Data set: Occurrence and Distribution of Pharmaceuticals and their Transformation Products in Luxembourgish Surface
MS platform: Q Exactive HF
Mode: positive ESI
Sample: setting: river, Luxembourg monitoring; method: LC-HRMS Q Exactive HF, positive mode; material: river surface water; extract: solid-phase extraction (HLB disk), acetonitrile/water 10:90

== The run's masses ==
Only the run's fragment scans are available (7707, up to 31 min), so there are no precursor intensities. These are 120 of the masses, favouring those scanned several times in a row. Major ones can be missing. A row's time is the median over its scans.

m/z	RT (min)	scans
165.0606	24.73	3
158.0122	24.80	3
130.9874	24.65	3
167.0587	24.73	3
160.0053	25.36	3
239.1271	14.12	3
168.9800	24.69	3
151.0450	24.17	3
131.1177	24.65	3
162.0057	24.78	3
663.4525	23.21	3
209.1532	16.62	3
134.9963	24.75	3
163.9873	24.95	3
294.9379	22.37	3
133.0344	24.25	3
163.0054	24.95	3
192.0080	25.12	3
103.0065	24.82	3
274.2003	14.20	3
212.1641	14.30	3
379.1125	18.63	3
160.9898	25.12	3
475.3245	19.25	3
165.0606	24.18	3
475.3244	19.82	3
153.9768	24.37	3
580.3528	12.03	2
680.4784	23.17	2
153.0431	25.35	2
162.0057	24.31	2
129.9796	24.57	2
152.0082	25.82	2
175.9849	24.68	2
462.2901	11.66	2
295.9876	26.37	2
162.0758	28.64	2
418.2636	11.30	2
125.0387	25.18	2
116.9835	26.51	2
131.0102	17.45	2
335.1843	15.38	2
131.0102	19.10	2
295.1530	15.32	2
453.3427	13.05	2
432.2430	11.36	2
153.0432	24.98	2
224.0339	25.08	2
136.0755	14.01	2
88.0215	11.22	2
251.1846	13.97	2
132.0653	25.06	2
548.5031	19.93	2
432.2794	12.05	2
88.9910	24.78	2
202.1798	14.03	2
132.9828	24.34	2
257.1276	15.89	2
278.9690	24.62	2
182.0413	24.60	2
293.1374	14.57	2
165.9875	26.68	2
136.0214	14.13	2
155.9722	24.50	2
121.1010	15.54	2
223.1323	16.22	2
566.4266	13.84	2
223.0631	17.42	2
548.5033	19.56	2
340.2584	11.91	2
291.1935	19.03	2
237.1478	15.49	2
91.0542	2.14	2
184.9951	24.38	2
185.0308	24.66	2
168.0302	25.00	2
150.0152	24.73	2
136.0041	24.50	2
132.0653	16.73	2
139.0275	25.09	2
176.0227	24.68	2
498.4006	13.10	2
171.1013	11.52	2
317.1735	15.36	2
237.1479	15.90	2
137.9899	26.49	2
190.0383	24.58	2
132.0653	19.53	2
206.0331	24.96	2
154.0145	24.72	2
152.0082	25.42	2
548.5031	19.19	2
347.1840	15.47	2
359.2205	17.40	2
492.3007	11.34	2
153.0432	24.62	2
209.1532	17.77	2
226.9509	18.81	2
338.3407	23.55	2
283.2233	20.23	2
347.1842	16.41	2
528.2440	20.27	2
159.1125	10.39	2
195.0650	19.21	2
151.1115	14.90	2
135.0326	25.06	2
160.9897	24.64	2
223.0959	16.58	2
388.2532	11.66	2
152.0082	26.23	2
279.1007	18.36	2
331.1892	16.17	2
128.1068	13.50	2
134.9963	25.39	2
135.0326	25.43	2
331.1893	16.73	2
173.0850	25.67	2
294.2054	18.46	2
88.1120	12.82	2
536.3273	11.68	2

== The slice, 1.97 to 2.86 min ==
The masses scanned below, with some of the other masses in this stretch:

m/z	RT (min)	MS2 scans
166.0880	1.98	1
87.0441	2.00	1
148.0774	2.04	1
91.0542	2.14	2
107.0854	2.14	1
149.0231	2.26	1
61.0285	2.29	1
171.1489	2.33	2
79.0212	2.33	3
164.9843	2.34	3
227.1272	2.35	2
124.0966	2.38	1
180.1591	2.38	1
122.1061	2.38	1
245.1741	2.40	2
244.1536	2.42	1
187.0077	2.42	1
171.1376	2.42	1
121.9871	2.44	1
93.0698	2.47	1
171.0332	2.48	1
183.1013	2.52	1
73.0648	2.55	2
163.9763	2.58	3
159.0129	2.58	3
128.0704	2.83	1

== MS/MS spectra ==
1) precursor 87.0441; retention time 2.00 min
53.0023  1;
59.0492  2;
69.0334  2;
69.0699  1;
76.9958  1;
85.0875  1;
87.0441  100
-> Likely formula C4H6O2 ([M+H]+, ion C4H7O2+).
Chance of each structure for C4H6O2 [M+H]+: gamma-Butyrolactone, O=C1CCCO1 (0.06); Cyclopropane carboxylic acid, O=C(O)C1CC1 (0.03); CC(=O)C(C)=O (0.03); not listed (0.88)
Annotated peaks: m/z 53.0023 C3HO+; m/z 59.0492 C3H7O+ loss of CO; m/z 69.0334 C4H5O+ loss of H2O; m/z 87.0441 precursor

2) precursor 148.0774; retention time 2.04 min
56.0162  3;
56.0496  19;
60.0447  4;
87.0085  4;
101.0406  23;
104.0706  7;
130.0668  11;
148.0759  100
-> Likely formula C9H9NO ([M+H]+, ion C9H10NO+).

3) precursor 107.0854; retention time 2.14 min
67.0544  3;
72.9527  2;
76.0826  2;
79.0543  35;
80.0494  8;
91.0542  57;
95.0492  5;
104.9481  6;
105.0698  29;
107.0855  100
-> Composition C8H11+; not identified further.
Chance of each structure for C8H12O [M+H-H2O]+: 2,5-dimethylcyclohexa-2,4-dien-1-ol, CC1=CC=C(C)C(O)C1 (0.07); 1,5-dimethylcyclohexa-2,4-dien-1-ol, CC1=CC=CC(C)(O)C1 (0.06); 1,4-dimethylcyclohexa-2,4-dien-1-ol, CC1=CCC(C)(O)C=C1 (0.05); not listed (0.82)
Annotated peaks: m/z 67.0544 C5H7+ loss of C3H4; m/z 79.0543 C6H7+ loss of C2H4; m/z 91.0542 C7H7+ loss of CH4; m/z 107.0855 precursor

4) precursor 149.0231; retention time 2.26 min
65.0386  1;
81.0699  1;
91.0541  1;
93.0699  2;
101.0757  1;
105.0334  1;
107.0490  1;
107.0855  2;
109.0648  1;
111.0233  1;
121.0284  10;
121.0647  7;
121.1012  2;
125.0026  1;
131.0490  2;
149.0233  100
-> Composition C8H5O3+; not identified further. A better scan would help confirm this.

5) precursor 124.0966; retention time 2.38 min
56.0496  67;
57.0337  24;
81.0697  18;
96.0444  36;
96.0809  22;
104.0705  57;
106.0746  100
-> Ion formula probably C4H14NO3+. This ion alone may not settle the call.

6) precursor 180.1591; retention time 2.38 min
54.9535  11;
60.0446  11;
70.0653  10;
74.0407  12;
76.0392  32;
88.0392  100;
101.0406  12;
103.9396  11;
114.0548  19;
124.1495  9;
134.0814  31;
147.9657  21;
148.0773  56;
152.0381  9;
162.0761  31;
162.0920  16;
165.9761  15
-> Ion formula probably C8H22NO3+. This ion alone may not settle the call.

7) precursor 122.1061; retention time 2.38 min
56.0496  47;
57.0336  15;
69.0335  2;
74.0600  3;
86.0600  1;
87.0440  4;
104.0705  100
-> No formula scored well. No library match.

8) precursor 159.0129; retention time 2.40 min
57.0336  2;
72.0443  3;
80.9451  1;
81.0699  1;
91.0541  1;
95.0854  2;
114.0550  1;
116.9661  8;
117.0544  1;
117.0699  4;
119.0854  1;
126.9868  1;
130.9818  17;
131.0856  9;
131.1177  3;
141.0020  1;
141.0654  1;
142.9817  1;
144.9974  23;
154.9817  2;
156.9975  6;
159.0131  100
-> Mass differences fit C2H4 to 130.9818, C3H6 to 116.9661. Small ions: 57.0336 C3H5O+. No formula scored well. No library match.

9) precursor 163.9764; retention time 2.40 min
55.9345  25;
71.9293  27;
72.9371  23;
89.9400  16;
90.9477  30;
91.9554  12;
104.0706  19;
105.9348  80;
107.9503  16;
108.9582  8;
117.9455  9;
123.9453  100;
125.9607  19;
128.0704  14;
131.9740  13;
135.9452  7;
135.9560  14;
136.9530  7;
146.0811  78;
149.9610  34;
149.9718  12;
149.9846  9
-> Reads as inorganic or metal-containing ion.

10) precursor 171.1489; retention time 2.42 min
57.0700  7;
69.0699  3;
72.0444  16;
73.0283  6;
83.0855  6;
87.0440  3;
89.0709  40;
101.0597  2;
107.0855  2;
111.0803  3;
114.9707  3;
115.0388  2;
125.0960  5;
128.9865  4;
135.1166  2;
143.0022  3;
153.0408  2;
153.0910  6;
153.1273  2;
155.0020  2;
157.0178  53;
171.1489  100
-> Ion formula probably C9H19N2O+.
Annotated peaks: m/z 57.0700 C4H9+ loss of C5H10N2O; m/z 69.0699 C5H9+ loss of C4H10N2O; m/z 72.0444 C3H6NO+ loss of C6H13N; m/z 83.0855 C6H11+ loss of C3H8N2O; m/z 89.0709 C3H9N2O+ loss of C6H10; m/z 107.0855 C8H11+; m/z 111.0803 C7H11O+ loss of C2H8N2; m/z 125.0960 C8H13O+ loss of CH6N2; m/z 171.1489 precursor

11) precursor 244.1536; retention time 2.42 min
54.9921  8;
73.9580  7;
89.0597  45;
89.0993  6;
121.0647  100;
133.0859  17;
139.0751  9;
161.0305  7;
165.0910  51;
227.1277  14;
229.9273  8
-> Composition C12H22NO4+; not identified further. Likely class: Phenol ethers.
Annotated peaks: m/z 89.0597 C4H9O2+ loss of C8H13NO2; m/z 121.0647 C8H9O+; m/z 133.0859 C6H13O3+ loss of C6H9NO; m/z 139.0751 C8H11O2+ loss of C4H11NO2; m/z 165.0910 C10H13O2+; m/z 227.1277 C12H19O4+ loss of NH3

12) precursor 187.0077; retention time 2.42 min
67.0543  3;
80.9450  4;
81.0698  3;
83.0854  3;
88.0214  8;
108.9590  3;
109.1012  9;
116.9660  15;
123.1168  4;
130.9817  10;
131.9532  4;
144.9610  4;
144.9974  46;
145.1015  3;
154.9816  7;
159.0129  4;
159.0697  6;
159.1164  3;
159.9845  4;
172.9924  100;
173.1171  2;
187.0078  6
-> Mass differences fit C2H2O to 144.9974. No formula scored well. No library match.

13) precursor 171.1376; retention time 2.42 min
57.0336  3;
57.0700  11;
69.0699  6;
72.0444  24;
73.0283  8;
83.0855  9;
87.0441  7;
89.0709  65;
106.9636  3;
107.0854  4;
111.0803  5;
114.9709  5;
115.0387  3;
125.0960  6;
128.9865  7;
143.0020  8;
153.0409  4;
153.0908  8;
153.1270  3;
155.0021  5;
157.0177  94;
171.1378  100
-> Likely formula C10H18O2 ([M+H]+, ion C10H19O2+).

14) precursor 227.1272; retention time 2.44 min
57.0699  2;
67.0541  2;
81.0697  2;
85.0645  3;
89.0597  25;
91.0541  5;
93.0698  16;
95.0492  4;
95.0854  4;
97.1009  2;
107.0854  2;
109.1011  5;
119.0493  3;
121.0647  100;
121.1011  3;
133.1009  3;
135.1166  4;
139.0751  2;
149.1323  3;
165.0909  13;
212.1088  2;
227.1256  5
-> Likely formula C12H18O4 ([M+H]+, ion C12H19O4+).
Chance of each structure for C12H18O4 [M+H]+: 2-[2-(2-phenoxyethoxy)ethoxy]ethanol, OCCOCCOCCOc1ccccc1 (0.43); not listed (0.57)
Annotated peaks: m/z 89.0597 C4H9O2+ loss of C8H10O2; m/z 91.0541 C7H7+ loss of C5H12O4; m/z 93.0698 C7H9+ loss of C5H10O4; m/z 95.0492 C6H7O+ loss of C6H12O3; m/z 95.0854 C7H11+ loss of C5H8O4; m/z 109.1011 C8H13+ loss of C4H6O4; m/z 121.0647 C8H9O+ loss of C4H10O3; m/z 135.1166 C10H15+ loss of C2H4O4; m/z 165.0909 C10H13O2+ loss of C2H6O2; m/z 227.1256 precursor

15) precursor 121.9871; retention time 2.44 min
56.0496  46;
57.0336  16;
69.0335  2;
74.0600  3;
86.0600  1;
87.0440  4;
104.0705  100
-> No formula scored well. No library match.

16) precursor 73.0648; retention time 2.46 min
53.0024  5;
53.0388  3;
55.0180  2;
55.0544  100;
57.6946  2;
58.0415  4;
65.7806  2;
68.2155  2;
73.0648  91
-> Likely formula C4H8O ([M+H]+, ion C4H9O+). Likely class: Organooxygen compounds.
Chance of each structure for C4H8O [M+H]+: Butanone, CCC(C)=O (0.47); 2-methylpropanal, CC(C)C=O (0.11); not listed (0.42)
Annotated peaks: m/z 55.0544 C4H7+ loss of H2O; m/z 73.0648 precursor

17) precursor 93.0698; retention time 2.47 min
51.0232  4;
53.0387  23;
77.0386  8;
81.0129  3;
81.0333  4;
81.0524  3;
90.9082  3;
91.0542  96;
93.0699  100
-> Composition C7H9+; not identified further.

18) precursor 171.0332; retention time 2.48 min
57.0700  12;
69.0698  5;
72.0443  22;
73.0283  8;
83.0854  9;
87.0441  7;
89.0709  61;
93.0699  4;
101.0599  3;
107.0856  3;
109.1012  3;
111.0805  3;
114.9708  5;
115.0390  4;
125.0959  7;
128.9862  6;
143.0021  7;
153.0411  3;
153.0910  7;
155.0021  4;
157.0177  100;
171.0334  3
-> Likely calcium adduct ion: CaC6H11O3+.

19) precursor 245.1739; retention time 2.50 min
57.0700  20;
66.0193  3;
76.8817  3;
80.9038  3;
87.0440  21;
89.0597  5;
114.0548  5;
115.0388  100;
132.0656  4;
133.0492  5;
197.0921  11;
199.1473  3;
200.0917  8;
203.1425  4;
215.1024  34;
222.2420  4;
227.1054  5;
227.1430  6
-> Ion formula probably C13H25O4+.
Annotated peaks: m/z 57.0700 C4H9+ loss of C9H16O4; m/z 87.0440 C4H7O2+ loss of C9H18O2; m/z 89.0597 C4H9O2+ loss of C9H16O2; m/z 115.0388 C5H7O3+ loss of C8H18O; m/z 133.0492 C5H9O4+ loss of C8H16

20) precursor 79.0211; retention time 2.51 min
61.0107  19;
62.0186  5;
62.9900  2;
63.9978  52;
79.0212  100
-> Dimethyl sulfoxide, C[S+](C)[O-]; C2H6OS, [M+H]+. No standard was run.
Chance of each structure for C2H6OS [M+H]+: Dimethyl sulfoxide, C[S+](C)[O-] (0.90); not listed (0.10)
Annotated peaks: m/z 61.0107 C2H5S+ loss of H2O; m/z 79.0212 precursor

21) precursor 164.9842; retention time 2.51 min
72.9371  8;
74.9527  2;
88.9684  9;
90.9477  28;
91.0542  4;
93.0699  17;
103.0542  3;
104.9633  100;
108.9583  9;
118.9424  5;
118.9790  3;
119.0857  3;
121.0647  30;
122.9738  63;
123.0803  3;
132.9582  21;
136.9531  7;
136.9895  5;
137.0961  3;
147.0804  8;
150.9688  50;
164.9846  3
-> Likely iron adduct ion: FeC3H9O4+.

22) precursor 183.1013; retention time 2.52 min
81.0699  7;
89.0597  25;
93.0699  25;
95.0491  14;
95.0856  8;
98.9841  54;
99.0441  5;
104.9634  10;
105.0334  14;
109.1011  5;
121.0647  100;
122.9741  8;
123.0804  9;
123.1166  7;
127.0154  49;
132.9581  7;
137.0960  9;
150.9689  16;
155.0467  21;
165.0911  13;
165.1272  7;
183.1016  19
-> Likely formula C10H14O3 ([M+H]+, ion C10H15O3+).
Chance of each structure for C10H14O3 [M+H]+: 2-(2-phenoxyethoxy)ethanol, OCCOCCOc1ccccc1 (0.23); not listed (0.77)
Annotated peaks: m/z 81.0699 C6H9+ loss of C4H6O3; m/z 89.0597 C4H9O2+ loss of C6H6O; m/z 93.0699 C7H9+ loss of C3H6O3; m/z 95.0491 C6H7O+ loss of C4H8O2; m/z 95.0856 C7H11+ loss of C3H4O3; m/z 99.0441 C5H7O2+ loss of C5H8O; m/z 105.0334 C7H5O+; m/z 109.1011 C8H13+ loss of C2H2O3; m/z 121.0647 C8H9O+ loss of C2H6O2; m/z 123.0804 C8H11O+ loss of C2H4O2; m/z 137.0960 C9H13O+ loss of CH2O2; m/z 165.0911 C10H13O2+ loss of H2O; m/z 183.1016 precursor

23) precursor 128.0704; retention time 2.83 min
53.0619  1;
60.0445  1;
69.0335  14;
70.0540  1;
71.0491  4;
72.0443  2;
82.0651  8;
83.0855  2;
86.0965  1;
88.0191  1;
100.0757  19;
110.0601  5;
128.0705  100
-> Likely formula C6H9NO2 ([M+H]+, ion C6H10NO2+).
Annotated peaks: m/z 69.0335 C4H5O+ loss of C2H5NO; m/z 71.0491 C4H7O+ loss of C2H3NO; m/z 72.0443 C3H6NO+ loss of C3H4O; m/z 82.0651 C5H8N+ loss of CH2O2; m/z 100.0757 C5H10NO+ loss of CO; m/z 110.0601 C6H8NO+ loss of H2O; m/z 128.0705 precursor

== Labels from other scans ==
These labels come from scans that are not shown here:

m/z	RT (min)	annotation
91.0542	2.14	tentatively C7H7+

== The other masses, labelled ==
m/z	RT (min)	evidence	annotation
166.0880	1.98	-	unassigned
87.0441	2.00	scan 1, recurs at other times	probably C4H6O2 [M+H]+ (perhaps background, or a peak's tail)
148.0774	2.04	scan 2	probably C9H9NO [M+H]+
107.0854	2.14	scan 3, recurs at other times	C8H11+ (perhaps background, or a peak's tail)
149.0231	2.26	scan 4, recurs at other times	probably C8H5O3+ (perhaps background, or a peak's tail)
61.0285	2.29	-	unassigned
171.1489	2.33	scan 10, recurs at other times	tentatively C9H19N2O+ (perhaps background, or a peak's tail)
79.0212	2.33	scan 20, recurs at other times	Dimethyl sulfoxide, C2H6OS [M+H]+, usually a lab contaminant (perhaps background, or a peak's tail)
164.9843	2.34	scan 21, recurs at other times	probably an iron adduct ion (perhaps background, or a peak's tail)
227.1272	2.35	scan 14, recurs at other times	probably C12H18O4 [M+H]+ (perhaps background, or a peak's tail)
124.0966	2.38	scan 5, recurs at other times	tentatively C4H14NO3+ (perhaps background, or a peak's tail)
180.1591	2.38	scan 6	tentatively C8H22NO3+
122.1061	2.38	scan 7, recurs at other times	unassigned (perhaps background, or a peak's tail)
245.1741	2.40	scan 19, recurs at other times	tentatively C13H25O4+ (perhaps background, or a peak's tail)
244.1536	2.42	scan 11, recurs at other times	C12H22NO4+ (perhaps background, or a peak's tail)
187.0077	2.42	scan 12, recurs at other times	unassigned (perhaps background, or a peak's tail)
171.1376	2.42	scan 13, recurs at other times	probably C10H18O2 [M+H]+ (perhaps background, or a peak's tail)
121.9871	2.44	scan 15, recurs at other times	unassigned (perhaps background, or a peak's tail)
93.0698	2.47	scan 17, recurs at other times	probably C7H9+ (perhaps background, or a peak's tail)
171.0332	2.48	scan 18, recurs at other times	probably a calcium adduct ion (perhaps background, or a peak's tail)
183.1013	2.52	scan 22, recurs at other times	probably C10H14O3 [M+H]+ (perhaps background, or a peak's tail)
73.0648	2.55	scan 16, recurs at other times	probably C4H8O [M+H]+ (perhaps background, or a peak's tail)
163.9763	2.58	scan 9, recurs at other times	probably an inorganic or metal-containing ion (perhaps background, or a peak's tail)
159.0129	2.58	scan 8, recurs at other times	unassigned (perhaps background, or a peak's tail)
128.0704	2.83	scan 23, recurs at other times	probably C6H9NO2 [M+H]+ (perhaps background, or a peak's tail)